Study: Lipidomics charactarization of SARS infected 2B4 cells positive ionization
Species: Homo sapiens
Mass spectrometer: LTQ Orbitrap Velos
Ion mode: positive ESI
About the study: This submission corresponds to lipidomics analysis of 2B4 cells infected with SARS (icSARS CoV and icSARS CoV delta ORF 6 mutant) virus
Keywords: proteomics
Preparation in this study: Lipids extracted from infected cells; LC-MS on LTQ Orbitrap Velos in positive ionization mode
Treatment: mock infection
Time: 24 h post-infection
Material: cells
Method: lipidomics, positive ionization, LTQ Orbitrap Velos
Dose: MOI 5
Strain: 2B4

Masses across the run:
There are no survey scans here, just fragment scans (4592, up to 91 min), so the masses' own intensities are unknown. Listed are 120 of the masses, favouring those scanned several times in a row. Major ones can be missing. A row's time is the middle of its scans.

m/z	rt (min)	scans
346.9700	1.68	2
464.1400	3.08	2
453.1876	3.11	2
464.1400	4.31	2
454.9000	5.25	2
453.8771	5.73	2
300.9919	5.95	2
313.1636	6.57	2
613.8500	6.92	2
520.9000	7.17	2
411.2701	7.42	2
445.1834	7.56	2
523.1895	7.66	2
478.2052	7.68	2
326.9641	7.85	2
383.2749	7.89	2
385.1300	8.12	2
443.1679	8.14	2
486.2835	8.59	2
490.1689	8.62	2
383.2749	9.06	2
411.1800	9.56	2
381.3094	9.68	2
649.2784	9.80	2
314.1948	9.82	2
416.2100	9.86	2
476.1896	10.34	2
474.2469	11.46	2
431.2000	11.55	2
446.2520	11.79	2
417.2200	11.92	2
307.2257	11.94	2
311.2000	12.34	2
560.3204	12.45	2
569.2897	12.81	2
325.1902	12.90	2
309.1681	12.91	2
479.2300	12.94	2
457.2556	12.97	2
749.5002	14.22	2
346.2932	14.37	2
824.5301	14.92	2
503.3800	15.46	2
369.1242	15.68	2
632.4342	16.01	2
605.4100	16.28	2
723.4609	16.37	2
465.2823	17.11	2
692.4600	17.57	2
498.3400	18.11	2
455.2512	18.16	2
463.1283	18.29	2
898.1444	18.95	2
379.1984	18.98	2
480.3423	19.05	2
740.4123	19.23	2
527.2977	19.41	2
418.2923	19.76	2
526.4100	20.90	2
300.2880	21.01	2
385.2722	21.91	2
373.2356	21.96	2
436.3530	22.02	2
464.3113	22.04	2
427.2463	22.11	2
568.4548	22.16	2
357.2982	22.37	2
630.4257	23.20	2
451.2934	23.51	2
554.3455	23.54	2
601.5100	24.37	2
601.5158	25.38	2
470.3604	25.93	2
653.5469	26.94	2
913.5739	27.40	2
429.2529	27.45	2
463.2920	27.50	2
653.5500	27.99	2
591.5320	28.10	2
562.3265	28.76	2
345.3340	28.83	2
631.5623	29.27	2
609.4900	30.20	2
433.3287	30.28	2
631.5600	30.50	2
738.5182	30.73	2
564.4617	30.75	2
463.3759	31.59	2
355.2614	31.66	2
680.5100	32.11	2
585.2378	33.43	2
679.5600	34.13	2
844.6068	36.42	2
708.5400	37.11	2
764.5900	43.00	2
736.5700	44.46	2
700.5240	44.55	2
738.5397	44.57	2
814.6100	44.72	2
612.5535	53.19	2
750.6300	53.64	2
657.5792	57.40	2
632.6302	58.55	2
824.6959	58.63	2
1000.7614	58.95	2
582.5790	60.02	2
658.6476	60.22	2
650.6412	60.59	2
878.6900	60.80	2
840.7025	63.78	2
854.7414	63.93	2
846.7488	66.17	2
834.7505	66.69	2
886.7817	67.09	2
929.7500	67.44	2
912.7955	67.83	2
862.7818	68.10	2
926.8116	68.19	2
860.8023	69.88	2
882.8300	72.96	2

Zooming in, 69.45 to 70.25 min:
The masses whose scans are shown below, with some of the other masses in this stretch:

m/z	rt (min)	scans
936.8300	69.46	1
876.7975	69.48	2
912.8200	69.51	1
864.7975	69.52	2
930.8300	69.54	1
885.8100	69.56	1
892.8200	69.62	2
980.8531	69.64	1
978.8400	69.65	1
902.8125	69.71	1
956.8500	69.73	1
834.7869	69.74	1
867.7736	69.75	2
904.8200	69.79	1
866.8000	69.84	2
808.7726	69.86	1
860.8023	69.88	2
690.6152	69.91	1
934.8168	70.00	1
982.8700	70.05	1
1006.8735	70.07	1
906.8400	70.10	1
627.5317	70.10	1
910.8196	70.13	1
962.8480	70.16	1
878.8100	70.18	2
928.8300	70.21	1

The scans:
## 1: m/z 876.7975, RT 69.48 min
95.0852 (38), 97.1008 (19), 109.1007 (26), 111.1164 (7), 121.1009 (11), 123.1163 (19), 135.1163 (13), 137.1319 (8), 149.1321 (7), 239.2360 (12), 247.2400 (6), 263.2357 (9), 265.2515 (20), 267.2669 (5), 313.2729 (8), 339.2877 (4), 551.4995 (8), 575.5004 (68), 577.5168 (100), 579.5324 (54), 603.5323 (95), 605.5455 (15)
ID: Lipid: TG 52:2 (C55H102O6, [M+NH4]+). Only the total of carbons and double bonds is known.
Annotated peaks:
- 605.5455: C39H73O4+
- 603.5323: C39H71O4+
- 579.5324: C37H71O4+
- 577.5168: C37H69O4+
- 575.5004: C37H67O4+
- 551.4995: C35H67O4+
- 339.2877: C21H39O3+
- 313.2729: C19H37O3+
- 267.2669: C18H35O+
- 265.2515: C18H33O+
- 263.2357: C18H31O+
- 247.2400: C18H31+
- 239.2360: C16H31O+
- 149.1321: C11H17+
- 137.1319: C10H17+
- 135.1163: C10H15+
- 123.1163: C9H15+
- 121.1009: C9H13+
- 111.1164: C8H15+
- 109.1007: C8H13+
- 97.1008: C7H13+
- 95.0852: C7H11+

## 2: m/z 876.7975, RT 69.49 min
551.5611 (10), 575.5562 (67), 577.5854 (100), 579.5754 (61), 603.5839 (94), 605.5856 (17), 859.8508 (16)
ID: Best ion formula, uncertain: C55H106NO6+. This scan alone may not settle the call.

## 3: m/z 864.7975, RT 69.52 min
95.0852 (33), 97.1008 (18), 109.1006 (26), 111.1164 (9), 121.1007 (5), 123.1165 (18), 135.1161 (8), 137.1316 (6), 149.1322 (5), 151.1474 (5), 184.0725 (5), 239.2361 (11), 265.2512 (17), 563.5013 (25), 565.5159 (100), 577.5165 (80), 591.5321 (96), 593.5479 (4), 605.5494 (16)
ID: triacylglycerol; TG 51:1; C54H102O6; [M+NH4]+.
Annotated peaks:
- 605.5494: C39H73O4+
- 593.5479: C38H73O4+
- 591.5321: C38H71O4+
- 577.5165: C37H69O4+
- 565.5159: C36H69O4+
- 563.5013: C36H67O4+
- 265.2512: C18H33O+
- 239.2361: C16H31O+
- 151.1474: C11H19+
- 149.1322: C11H17+
- 137.1316: C10H17+
- 135.1161: C10H15+
- 123.1165: C9H15+
- 121.1007: C9H13+
- 111.1164: C8H15+
- 109.1006: C8H13+
- 97.1008: C7H13+
- 95.0852: C7H11+

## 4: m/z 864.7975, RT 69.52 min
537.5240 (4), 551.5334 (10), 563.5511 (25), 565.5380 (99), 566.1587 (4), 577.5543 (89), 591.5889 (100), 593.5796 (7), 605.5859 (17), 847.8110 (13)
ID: Best ion formula, uncertain: C54H106NO6+. Confidence 0.76.
Annotated peaks:
- 605.5859: C40H77O3+
- 577.5543: C38H73O3+
- 537.5240: C35H69O3+

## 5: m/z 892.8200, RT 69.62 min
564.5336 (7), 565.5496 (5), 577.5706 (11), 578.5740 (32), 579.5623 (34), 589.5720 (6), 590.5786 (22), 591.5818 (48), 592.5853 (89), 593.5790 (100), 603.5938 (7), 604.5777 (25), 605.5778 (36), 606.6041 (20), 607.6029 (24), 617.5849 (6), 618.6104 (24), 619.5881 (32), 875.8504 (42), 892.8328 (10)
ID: Best ion formula, uncertain: C56H108NO6+. The selected precursor is its M+2 isotope peak.

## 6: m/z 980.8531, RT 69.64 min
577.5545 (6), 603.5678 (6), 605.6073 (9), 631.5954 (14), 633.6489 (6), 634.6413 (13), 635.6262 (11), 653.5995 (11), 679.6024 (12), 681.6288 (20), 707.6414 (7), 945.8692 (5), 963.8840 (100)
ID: Best ion formula, uncertain: C63H112NO6+. The selected precursor is its M+2 isotope peak.

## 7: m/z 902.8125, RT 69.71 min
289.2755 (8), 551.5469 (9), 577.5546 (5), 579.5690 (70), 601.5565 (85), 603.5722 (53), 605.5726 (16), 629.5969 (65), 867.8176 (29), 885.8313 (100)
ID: Best ion formula, uncertain: C57H108NO6+.

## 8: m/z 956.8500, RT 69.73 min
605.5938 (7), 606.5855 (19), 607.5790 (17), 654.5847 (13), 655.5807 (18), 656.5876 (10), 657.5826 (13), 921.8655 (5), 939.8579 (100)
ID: Best ion formula, uncertain: C61H112NO6+. The selected precursor is its M+2 isotope peak.

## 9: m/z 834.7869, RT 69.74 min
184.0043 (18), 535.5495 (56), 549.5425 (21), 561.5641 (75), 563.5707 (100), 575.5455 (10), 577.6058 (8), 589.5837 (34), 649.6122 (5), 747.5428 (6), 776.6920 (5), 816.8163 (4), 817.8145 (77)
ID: Best ion formula, uncertain: C53H104NO5+.

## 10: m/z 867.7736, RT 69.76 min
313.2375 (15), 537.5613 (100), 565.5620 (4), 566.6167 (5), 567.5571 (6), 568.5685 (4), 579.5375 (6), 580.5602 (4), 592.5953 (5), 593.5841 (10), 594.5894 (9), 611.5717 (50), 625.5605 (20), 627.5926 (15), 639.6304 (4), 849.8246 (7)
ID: Best ion formula, uncertain: C57H103O5+. This scan alone may not settle the call.

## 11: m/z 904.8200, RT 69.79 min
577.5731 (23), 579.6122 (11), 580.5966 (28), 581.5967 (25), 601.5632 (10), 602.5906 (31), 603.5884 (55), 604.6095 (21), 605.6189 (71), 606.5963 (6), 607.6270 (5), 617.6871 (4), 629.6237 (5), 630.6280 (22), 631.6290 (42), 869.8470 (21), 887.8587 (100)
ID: Composition C57H108NO6+; not identified further. The selected precursor is its M+2 isotope peak.

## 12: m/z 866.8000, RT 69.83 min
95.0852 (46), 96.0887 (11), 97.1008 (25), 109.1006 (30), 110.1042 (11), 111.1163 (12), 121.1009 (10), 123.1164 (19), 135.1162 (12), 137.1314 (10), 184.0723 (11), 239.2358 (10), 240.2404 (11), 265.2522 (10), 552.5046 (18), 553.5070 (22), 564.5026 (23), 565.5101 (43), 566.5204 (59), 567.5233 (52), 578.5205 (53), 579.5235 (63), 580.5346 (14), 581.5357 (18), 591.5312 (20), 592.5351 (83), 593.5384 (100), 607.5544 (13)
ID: Small ions: 137.1314 C10H17+, 135.1162 C10H15+, 123.1164 C9H15+, 121.1009 C9H13+, 111.1163 C8H15+, 109.1006 C8H13+, 97.1008 C7H13+, 95.0852 C7H11+. No confident formula. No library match.

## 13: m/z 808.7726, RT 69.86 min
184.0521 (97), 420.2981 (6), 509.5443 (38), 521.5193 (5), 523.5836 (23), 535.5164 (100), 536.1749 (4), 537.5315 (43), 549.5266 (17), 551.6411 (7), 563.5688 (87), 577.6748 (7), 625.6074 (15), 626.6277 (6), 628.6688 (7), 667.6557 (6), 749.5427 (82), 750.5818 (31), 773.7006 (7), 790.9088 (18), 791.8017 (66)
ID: Composition C51H102NO5+; not identified further. This scan alone may not settle the call.

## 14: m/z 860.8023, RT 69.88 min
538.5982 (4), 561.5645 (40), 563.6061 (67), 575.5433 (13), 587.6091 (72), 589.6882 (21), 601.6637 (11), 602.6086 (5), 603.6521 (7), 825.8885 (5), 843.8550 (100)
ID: Best ion formula, uncertain: C55H106NO5+. This scan alone may not settle the call. Much of the strong signal is not assigned to this ion.

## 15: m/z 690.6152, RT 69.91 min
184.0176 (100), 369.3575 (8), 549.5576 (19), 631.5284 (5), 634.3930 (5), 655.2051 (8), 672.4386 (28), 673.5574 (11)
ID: Best ion formula, uncertain: C47H80NO2+. Much of the strong signal is not assigned to this ion.

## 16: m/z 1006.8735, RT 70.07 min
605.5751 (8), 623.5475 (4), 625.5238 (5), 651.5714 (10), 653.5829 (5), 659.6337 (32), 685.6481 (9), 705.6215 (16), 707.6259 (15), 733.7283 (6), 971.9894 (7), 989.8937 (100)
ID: Best ion formula, uncertain: C65H116NO6+. Much of the strong signal is not assigned to this ion.

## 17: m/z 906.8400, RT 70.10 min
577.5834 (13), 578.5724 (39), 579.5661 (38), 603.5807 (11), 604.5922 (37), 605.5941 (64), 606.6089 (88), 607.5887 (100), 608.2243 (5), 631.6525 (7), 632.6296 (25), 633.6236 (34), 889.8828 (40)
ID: Best ion formula, uncertain: C57H112NO6+. This scan alone may not settle the call.

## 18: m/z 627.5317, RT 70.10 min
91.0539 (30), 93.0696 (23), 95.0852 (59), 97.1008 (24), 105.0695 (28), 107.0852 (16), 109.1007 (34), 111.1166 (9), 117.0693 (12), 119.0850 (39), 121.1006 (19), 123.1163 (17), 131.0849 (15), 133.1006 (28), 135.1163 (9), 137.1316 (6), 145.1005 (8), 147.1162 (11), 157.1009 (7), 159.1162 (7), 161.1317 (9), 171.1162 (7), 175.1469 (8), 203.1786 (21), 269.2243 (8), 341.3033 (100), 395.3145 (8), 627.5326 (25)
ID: Ion C41H71O4+, likely [M+H-H2O]+ of C41H72O5; structure open. Confidence 0.95.
Annotated peaks:
- 627.5326: C41H71O4+ (precursor)
- 395.3145: C24H43O4+
- 341.3033: C21H41O3+
- 269.2243: C20H29+
- 203.1786: C15H23+
- 175.1469: C13H19+
- 171.1162: C13H15+
- 161.1317: C12H17+
- 159.1162: C12H15+
- 157.1009: C12H13+
- 147.1162: C11H15+
- 145.1005: C11H13+
- 137.1316: C10H17+
- 135.1163: C10H15+
- 133.1006: C10H13+
- 131.0849: C10H11+
- 123.1163: C9H15+
- 121.1006: C9H13+
- 119.0850: C9H11+
- 117.0693: C9H9+
- 111.1166: C8H15+
- 109.1007: C8H13+
- 107.0852: C8H11+
- 105.0695: C8H9+
- 97.1008: C7H13+
- 95.0852: C7H11+
- 93.0696: C7H9+
- 91.0539: C7H7+

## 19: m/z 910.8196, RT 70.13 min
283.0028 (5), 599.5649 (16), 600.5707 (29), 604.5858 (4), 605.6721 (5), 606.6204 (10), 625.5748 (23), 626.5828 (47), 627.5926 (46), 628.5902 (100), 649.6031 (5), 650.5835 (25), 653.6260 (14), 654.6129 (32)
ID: Best ion formula, uncertain: C59H108NO5+. This scan alone may not settle the call. Confidence 0.76.
Annotated peaks:
- 650.5835: C44H76NO2+
- 626.5828: C42H76NO2+
- 625.5748: C39H77O5+
- 600.5707: C40H74NO2+

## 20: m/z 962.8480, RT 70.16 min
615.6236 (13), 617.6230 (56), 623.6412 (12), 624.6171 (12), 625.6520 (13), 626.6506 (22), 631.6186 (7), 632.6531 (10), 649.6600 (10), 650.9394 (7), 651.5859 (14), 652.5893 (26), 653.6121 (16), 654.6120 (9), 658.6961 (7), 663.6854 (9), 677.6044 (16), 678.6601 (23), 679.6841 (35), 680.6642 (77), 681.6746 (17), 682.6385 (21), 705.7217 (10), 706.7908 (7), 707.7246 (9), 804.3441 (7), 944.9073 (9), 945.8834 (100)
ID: Best ion formula, uncertain: C63H112NO5+. Another ion of the same compound would help confirm this. Confidence 0.62.
Annotated peaks:
- 707.7246: C47H95O3+
- 705.7217: C51H93+
- 682.6385: C50H82+•
- 681.6746: C44H89O4+
- 677.6044: C43H81O5+
- 649.6600: C47H85+
- 625.6520: C44H83N+•
- 624.6171: C44H80O+•
- 617.6230: C42H81O2+

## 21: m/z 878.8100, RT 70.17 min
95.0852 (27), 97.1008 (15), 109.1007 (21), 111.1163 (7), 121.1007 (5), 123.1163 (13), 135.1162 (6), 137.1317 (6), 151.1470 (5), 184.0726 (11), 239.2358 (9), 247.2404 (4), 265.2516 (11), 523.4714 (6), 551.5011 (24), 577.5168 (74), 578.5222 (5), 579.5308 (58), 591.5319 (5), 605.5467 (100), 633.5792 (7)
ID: Level 3: TG 52:1 | C55H104O6 | [M+NH4]+.
Annotated peaks:
- 633.5792: C41H77O4+
- 605.5467: C39H73O4+
- 591.5319: C38H71O4+
- 579.5308: C37H71O4+
- 577.5168: C37H69O4+
- 551.5011: C35H67O4+
- 523.4714: C33H63O4+
- 265.2516: C18H33O+
- 247.2404: C18H31+
- 239.2358: C16H31O+
- 151.1470: C11H19+
- 137.1317: C10H17+
- 135.1162: C10H15+
- 123.1163: C9H15+
- 121.1007: C9H13+
- 111.1163: C8H15+
- 109.1007: C8H13+
- 97.1008: C7H13+
- 95.0852: C7H11+

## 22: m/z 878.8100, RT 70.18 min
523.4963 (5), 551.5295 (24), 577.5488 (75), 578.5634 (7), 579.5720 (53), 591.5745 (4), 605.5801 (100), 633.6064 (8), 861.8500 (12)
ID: Best ion formula, uncertain: C55H108NO6+. This scan alone may not settle the call.

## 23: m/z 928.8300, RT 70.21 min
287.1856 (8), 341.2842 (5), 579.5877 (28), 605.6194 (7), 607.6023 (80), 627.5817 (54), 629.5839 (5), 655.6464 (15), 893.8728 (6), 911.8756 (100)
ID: Best ion formula, uncertain: C59H110NO6+. This scan alone may not settle the call.

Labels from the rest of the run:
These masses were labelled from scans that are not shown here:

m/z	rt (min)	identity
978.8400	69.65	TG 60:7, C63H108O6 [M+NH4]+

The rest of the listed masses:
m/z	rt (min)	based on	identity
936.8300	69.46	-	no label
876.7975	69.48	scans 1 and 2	TG 52:2, C55H102O6 [M+NH4]+
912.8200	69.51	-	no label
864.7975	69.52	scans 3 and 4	TG 51:1, C54H102O6 [M+NH4]+
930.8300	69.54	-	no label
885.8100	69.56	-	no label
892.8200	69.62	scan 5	perhaps an isotope peak of C56H108NO6+
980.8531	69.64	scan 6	perhaps an isotope peak of C63H112NO6+
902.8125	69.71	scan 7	tentatively C57H108NO6+
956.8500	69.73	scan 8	perhaps an isotope peak of C61H112NO6+
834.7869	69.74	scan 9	tentatively C53H104NO5+
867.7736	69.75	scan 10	tentatively C57H103O5+
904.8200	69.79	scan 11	perhaps an isotope peak of C57H108NO6+
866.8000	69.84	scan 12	no label
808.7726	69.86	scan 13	probably C51H102NO5+
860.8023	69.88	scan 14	tentatively C55H106NO5+ (the spectrum may be mixed)
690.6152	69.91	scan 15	tentatively C47H80NO2+ (the spectrum may be mixed)
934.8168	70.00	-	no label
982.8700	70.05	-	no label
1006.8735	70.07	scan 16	tentatively C65H116NO6+ (the spectrum may be mixed)
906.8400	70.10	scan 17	tentatively C57H112NO6+
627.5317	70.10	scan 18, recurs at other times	probably C41H72O5 [M+H-H2O]+ (perhaps background, or a peak's tail)
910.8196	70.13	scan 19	tentatively C59H108NO5+
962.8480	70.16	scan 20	tentatively C63H112NO5+
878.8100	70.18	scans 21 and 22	TG 52:1, C55H104O6 [M+NH4]+
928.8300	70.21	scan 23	tentatively C59H110NO6+